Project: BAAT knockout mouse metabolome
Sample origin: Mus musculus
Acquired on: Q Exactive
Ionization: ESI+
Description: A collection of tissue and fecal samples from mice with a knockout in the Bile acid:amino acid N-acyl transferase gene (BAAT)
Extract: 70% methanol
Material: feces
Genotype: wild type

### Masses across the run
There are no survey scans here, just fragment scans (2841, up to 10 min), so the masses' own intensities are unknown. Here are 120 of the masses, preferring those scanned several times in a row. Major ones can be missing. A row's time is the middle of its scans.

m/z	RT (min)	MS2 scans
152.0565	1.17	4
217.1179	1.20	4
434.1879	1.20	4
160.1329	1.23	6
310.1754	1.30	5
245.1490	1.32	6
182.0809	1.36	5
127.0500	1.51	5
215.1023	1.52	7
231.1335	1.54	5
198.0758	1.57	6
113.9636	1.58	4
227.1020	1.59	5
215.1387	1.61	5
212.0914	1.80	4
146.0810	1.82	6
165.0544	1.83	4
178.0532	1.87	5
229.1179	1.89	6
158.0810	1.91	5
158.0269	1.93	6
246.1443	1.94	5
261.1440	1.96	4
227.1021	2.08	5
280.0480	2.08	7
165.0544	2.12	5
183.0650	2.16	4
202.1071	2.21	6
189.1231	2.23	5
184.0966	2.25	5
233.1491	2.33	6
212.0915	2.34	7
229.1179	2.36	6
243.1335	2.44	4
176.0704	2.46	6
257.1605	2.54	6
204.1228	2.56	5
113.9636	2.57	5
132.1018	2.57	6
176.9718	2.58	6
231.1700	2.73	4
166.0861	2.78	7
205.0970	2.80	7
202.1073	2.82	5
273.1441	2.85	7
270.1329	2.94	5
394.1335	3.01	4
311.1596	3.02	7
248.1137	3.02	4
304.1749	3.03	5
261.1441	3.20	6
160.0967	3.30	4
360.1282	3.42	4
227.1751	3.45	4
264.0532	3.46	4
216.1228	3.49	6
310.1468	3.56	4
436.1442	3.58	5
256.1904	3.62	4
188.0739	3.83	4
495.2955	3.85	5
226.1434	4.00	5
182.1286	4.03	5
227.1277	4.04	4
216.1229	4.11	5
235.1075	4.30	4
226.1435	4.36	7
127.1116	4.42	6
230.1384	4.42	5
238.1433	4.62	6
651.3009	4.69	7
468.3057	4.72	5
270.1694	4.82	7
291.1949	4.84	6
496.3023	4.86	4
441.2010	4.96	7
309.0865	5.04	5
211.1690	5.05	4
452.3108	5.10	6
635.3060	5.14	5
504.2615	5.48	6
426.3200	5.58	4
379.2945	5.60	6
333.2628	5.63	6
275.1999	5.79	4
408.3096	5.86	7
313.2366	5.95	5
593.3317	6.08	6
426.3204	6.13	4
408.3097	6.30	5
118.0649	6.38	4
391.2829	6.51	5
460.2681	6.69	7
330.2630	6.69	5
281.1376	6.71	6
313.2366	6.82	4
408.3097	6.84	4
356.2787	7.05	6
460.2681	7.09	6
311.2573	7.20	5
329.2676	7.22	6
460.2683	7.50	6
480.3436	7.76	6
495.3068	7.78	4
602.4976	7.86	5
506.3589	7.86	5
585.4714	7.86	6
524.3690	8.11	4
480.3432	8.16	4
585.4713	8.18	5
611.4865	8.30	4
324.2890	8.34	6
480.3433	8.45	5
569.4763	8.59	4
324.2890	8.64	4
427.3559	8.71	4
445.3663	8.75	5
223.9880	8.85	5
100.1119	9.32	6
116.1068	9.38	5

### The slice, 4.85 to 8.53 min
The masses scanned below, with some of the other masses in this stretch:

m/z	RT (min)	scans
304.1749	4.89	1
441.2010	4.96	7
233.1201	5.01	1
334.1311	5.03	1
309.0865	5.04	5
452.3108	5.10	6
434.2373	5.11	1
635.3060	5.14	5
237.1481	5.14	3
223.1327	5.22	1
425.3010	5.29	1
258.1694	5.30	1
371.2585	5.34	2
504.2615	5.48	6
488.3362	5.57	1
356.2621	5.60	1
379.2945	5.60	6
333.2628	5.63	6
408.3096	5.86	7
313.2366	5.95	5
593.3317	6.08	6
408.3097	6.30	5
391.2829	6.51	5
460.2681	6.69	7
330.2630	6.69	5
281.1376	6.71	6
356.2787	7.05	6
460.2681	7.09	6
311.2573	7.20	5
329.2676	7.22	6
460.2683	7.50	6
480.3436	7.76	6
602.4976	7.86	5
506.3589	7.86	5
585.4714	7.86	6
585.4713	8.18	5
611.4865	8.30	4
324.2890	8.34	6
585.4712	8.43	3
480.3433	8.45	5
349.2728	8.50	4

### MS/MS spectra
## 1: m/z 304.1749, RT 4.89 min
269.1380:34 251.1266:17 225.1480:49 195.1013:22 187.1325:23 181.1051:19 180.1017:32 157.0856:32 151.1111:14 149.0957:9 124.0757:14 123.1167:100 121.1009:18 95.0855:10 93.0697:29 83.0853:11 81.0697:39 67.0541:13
Likely formula C14H22O6 ([M+NH4]+, ion C14H26NO6+).
Peak formulas, by exact mass: 67.0541 = C5H7+; 81.0697 = C6H9+; 83.0853 = C6H11+; 93.0697 = C7H9+; 95.0855 = C7H11+; 121.1009 = C9H13+ (C5H13NO6 lost); 123.1167 = C9H15+ (C5H11NO6 lost); 149.0957 = C10H13O+; 151.1111 = C10H15O+ (C4H11NO5 lost); 157.0856 = C8H13O3+ (C6H13NO3 lost); 187.1325 = C10H19O3+ (C4H7NO3 lost); 195.1013 = C11H15O3+; 225.1480 = C13H21O3+ (CH5NO3 lost); 251.1266 = C14H19O4+ (2 H2O + NH3 lost); 269.1380 = C14H21O5+ (H2O + NH3 lost)

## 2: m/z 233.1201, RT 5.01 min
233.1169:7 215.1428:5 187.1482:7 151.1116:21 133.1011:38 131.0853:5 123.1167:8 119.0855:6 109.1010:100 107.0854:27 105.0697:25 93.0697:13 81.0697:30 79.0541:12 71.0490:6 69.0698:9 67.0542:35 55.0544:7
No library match. Tentative formulas, best first: C11H21O3S+ 0.78. Under C11H21O3S+: peaks explained: 151.1116 C10H15O+, 133.1011 C10H13+, 131.0853 C10H11+, 123.1167 C9H15+, 119.0855 C9H11+, 109.1010 C8H13+, 107.0854 C8H11+, 105.0697 C8H9+, 93.0697 C7H9+, 81.0697 C6H9+, 79.0541 C6H7+, 71.0490 C4H7O+, 69.0698 C5H9+, 67.0542 C5H7+, 55.0544 C4H7+.

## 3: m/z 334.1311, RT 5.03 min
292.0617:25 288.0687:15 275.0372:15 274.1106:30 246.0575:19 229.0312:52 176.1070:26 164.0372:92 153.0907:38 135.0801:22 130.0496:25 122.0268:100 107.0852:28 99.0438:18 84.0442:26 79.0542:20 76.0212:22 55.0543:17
Likely formula C14H23NO6S ([M+H]+, ion C14H24NO6S+). Class: Carboxylic acids and derivatives.
Peak formulas, by exact mass: 55.0543 = C4H7+; 76.0212 = C2H6NS+; 79.0542 = C6H7+; 84.0442 = C4H6NO+; 99.0438 = C5H7O2+; 107.0852 = C8H11+; 122.0268 = C3H8NO2S+; 130.0496 = C5H8NO3+; 135.0801 = C9H11O+ (C5H13NO5S lost); 153.0907 = C9H13O2+ (C5H11NO4S lost); 164.0372 = C5H10NO3S+ (C9H14O3 lost); 176.1070 = C11H14NO+; 246.0575 = C13H12NO2S+; 274.1106 = C12H20NO4S+ (C2H4O2 lost)
Structure candidates for C14H23NO6S [M+H]+, most likely first: 0.08 CC(=O)NC(CSC1CC(=O)OC1CCCCCO)C(=O)O; 0.03 CCCCC(O)C1OC(=O)CC1SCC(NC(C)=O)C(=O)O (in silico); 0.89 none of these

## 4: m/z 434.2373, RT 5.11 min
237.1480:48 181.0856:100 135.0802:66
Likely formula C20H32O9 ([M+NH4]+, ion C20H36NO9+).
Peak formulas, by exact mass: 135.0802 = C9H11O+; 181.0856 = C10H13O3+; 237.1480 = C14H21O3+ (C6H15NO6 lost)

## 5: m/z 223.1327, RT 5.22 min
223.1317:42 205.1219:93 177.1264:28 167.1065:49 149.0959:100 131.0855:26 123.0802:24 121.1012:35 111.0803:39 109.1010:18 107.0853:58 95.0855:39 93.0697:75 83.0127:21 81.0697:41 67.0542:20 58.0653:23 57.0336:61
Ion formula C13H19O3+; adduct and structure open.
Peak formulas, by exact mass: 57.0336 = C3H5O+ (C10H14O2 lost); 67.0542 = C5H7+ (C8H12O3 lost); 81.0697 = C6H9+ (C7H10O3 lost); 83.0127 = C4H3O2+ (C9H16O lost); 93.0697 = C7H9+ (C6H10O3 lost); 95.0855 = C7H11+ (C6H8O3 lost); 107.0853 = C8H11+ (C5H8O3 lost); 109.1010 = C8H13+ (C5H6O3 lost); 111.0803 = C7H11O+ (C6H8O2 lost); 121.1012 = C9H13+ (C4H6O3 lost); 123.0802 = C8H11O+ (C5H8O2 lost); 131.0855 = C10H11+ (C3H8O3 lost); 149.0959 = C10H13O+ (C3H6O2 lost); 167.1065 = C10H15O2+ (C3H4O lost); 177.1264 = C12H17O+ (CH2O2 lost); 205.1219 = C13H17O2+ (H2O lost); 223.1317 = precursor

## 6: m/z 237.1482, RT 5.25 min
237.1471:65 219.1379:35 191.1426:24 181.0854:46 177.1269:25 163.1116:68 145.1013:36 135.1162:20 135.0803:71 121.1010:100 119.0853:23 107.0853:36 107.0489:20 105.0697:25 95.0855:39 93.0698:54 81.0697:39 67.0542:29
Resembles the [M+H-2H2O]+ spectrum of FA 18:2;O3 (m/z 293.2111); the precursor differs by -C4H8. 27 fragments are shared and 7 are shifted. That gives C14H21O3+. The link is tentative.
Peak formulas, by exact mass: 67.0542 = C5H7+ (C9H14O3 lost); 81.0697 = C6H9+ (C8H12O3 lost); 93.0698 = C7H9+ (C7H12O3 lost); 95.0855 = C7H11+ (C7H10O3 lost); 105.0697 = C8H9+ (C6H12O3 lost); 107.0489 = C7H7O+ (C7H14O2 lost); 107.0853 = C8H11+ (C6H10O3 lost); 119.0853 = C9H11+ (C5H10O3 lost); 121.1010 = C9H13+ (C5H8O3 lost); 135.0803 = C9H11O+ (C5H10O2 lost); 135.1162 = C10H15+ (C4H6O3 lost); 145.1013 = C11H13+ (C3H8O3 lost); 163.1116 = C11H15O+ (C3H6O2 lost); 191.1426 = C13H19O+ (CH2O2 lost); 219.1379 = C14H19O2+ (H2O lost); 237.1471 = precursor

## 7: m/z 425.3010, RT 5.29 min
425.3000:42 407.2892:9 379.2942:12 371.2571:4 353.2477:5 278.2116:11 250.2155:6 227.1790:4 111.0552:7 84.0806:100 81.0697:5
Formula C23H40N2O5 ([M+H]+), rings plus double bonds: 5. No structure assigned.
Peak formulas, by exact mass: 81.0697 = C6H9+; 84.0806 = C5H10N+; 111.0552 = C5H7N2O+; 227.1790 = C17H23+; 250.2155 = C16H28NO+ (C7H13NO4 lost); 278.2116 = C17H28NO2+ (C6H13NO3 lost); 379.2942 = C22H39N2O3+ (CH2O2 lost); 407.2892 = C23H39N2O4+ (H2O lost); 425.3000 = precursor

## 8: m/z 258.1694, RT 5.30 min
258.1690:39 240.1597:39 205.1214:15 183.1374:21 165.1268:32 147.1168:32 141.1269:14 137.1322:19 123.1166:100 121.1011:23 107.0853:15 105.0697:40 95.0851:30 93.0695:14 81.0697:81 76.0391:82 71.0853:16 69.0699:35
Ion formula C13H24NO4+; adduct and structure open. Class: Carboxylic acids and derivatives.
Peak formulas, by exact mass: 69.0699 = C5H9+ (C8H15NO4 lost); 71.0853 = C5H11+ (C8H13NO4 lost); 76.0391 = C2H6NO2+ (C11H18O2 lost); 81.0697 = C6H9+ (C7H15NO4 lost); 93.0695 = C7H9+ (C6H15NO4 lost); 95.0851 = C7H11+ (C6H13NO4 lost); 105.0697 = C8H9+; 107.0853 = C8H11+ (C5H13NO4 lost); 121.1011 = C9H13+ (C4H11NO4 lost); 123.1166 = C9H15+ (C4H9NO4 lost); 137.1322 = C10H17+ (C3H7NO4 lost); 141.1269 = C9H17O+ (C4H7NO3 lost); 147.1168 = C11H15+; 165.1268 = C11H17O+ (C2H7NO3 lost); 183.1374 = C11H19O2+ (C2H5NO2 lost); 205.1214 = C13H17O2+ (2 H2O + NH3 lost); 240.1597 = C13H22NO3+ (H2O lost); 258.1690 = precursor

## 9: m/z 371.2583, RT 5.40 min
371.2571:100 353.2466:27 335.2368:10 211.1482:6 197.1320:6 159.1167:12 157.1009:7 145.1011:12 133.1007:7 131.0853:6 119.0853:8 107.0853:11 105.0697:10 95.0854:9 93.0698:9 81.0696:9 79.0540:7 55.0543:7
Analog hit: Iloprost | CC#CCC(C)C(O)C=CC1C(O)CC2CC(=CCCCC(=O)O)CC21 | [M+H-H2O]+ | delta +28.0313 | +C2H4. 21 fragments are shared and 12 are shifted. Ion formula C24H35O3+. The scaffold is a hypothesis.
Peak formulas, by exact mass: 55.0543 = C4H7+; 79.0540 = C6H7+; 81.0696 = C6H9+; 93.0698 = C7H9+; 95.0854 = C7H11+; 105.0697 = C8H9+; 107.0853 = C8H11+; 119.0853 = C9H11+; 131.0853 = C10H11+; 133.1007 = C10H13+; 145.1011 = C11H13+; 157.1009 = C12H13+; 159.1167 = C12H15+; 197.1320 = C15H17+ (C9H18O3 lost); 211.1482 = C16H19+ (C8H16O3 lost); 335.2368 = C24H31O+ (2 H2O lost); 353.2466 = C24H33O2+ (H2O lost); 371.2571 = precursor

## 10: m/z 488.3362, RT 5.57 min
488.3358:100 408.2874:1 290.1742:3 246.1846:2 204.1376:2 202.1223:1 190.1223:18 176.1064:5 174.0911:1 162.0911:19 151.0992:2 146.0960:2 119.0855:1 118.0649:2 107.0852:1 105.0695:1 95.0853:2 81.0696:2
The ion is best explained as C29H46NO5+.
Peak formulas, by exact mass: 81.0696 = C6H9+; 95.0853 = C7H11+; 105.0695 = C8H9+; 107.0852 = C8H11+; 118.0649 = C8H8N+; 119.0855 = C9H11+; 146.0960 = C10H12N+; 151.0992 = C9H13NO+•; 162.0911 = C10H12NO+; 174.0911 = C11H12NO+; 176.1064 = C11H14NO+; 190.1223 = C12H16NO+; 202.1223 = C13H16NO+; 204.1376 = C13H18NO+; 246.1846 = C16H24NO+; 290.1742 = C17H24NO3+ (C12H22O2 lost); 408.2874 = C27H38NO2+; 488.3358 = precursor

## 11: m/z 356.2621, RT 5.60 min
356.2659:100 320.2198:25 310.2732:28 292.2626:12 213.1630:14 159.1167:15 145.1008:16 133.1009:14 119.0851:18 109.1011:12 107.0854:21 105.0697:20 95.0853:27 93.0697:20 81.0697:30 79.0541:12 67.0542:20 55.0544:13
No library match. Tentative formulas, best first: C20H38NO2S+ 0.17. Low-mass fragments fit 145.1008 C11H13+, 133.1009 C10H13+, 119.0851 C9H11+, 109.1011 C8H13+, 107.0854 C8H11+, 105.0697 C8H9+, 95.0853 C7H11+, 93.0697 C7H9+, 81.0697 C6H9+, 79.0541 C6H7+, 67.0542 C5H7+, 55.0544 C4H7+.

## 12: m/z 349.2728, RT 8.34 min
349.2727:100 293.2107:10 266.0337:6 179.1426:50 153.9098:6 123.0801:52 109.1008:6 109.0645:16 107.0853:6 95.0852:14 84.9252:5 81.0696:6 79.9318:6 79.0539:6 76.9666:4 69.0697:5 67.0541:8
[M+H]+ of C22H36O3; a weak lead is 12,15-Epoxy-13,14-dimethyleicosa-10,12,14-trienoic acid, CCCCCc1oc(C=CCCCCCCCCC(=O)O)c(C)c1C or something close to it.
Peak formulas, by exact mass: 67.0541 = C5H7+; 69.0697 = C5H9+; 79.0539 = C6H7+; 81.0696 = C6H9+; 95.0852 = C7H11+; 107.0853 = C8H11+; 109.0645 = C7H9O+; 109.1008 = C8H13+; 123.0801 = C8H11O+; 179.1426 = C12H19O+ (C10H18O2 lost); 293.2107 = C18H29O3+ (C4H8 lost); 349.2727 = precursor

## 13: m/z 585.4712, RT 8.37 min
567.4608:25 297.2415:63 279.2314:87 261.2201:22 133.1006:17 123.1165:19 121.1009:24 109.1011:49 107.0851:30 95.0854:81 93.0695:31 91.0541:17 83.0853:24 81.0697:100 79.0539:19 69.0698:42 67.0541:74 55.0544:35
Best ion formula, uncertain: C34H65O7+.
Peak formulas, by exact mass: 55.0544 = C4H7+; 67.0541 = C5H7+; 69.0698 = C5H9+; 79.0539 = C6H7+; 81.0697 = C6H9+; 83.0853 = C6H11+; 91.0541 = C7H7+; 93.0695 = C7H9+; 95.0854 = C7H11+; 107.0851 = C8H11+; 109.1011 = C8H13+; 121.1009 = C9H13+; 123.1165 = C9H15+; 133.1006 = C10H13+; 261.2201 = C18H29O+; 279.2314 = C18H31O2+; 297.2415 = C18H33O3+; 567.4608 = C34H63O6+ (H2O lost)

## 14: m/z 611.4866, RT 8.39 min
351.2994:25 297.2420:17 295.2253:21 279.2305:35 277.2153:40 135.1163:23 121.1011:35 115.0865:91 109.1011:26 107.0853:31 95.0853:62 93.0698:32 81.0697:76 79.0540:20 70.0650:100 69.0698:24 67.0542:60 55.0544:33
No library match. No formula scored well. Low-mass fragments fit 135.1163 C10H15+, 121.1011 C9H13+, 115.0865 C5H11N2O+, 109.1011 C8H13+, 107.0853 C8H11+, 95.0853 C7H11+, 93.0698 C7H9+, 81.0697 C6H9+, 79.0540 C6H7+, 70.0650 C4H8N+, 69.0698 C5H9+, 67.0542 C5H7+, 55.0544 C4H7+. Often a marker: 70.0650 (proline immonium); isomers are possible.

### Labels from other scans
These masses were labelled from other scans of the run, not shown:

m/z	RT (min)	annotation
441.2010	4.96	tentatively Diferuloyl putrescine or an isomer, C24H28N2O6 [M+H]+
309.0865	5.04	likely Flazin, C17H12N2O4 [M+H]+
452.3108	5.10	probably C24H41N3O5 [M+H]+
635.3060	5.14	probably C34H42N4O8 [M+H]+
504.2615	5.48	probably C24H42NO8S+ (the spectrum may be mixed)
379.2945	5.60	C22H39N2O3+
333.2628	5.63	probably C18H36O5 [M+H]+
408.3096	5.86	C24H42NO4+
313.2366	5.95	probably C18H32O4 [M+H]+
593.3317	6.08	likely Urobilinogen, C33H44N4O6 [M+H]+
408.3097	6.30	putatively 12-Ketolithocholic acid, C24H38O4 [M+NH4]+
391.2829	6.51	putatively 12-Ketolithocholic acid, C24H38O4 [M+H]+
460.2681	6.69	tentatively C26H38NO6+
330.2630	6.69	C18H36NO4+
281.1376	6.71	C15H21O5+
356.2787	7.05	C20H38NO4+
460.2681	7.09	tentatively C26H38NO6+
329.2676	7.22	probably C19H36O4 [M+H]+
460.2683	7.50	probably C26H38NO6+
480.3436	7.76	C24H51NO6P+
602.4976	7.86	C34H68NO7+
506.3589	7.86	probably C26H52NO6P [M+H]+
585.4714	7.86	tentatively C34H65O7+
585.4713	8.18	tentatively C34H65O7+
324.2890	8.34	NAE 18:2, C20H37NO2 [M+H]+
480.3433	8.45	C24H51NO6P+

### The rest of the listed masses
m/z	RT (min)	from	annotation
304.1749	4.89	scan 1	probably C14H22O6 [M+NH4]+
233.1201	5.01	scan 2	unknown
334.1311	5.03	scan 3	probably C14H23NO6S [M+H]+
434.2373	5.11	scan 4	probably C20H32O9 [M+NH4]+
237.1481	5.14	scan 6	C14H21O3+
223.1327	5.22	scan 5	C13H19O3+
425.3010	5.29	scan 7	probably C23H40N2O5 [M+H]+
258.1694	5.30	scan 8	C13H24NO4+
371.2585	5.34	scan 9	C24H35O3+
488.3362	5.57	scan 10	C29H46NO5+
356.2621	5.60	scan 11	unknown
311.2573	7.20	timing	probably [M+H-H2O]+ of the molecule that gives 329.2676 (C19H36O4)
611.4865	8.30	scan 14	unknown
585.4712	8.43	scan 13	tentatively C34H65O7+
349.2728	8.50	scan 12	tentatively 12,15-Epoxy-13,14-dimethyleicosa-10,12,14-trienoic acid or an isomer, C22H36O3 [M+H]+

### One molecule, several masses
- At 7.22 min, 2 masses probably come from one molecule, C19H36O4: 329.2676 [M+H]+ and 311.2573 [M+H-H2O]+.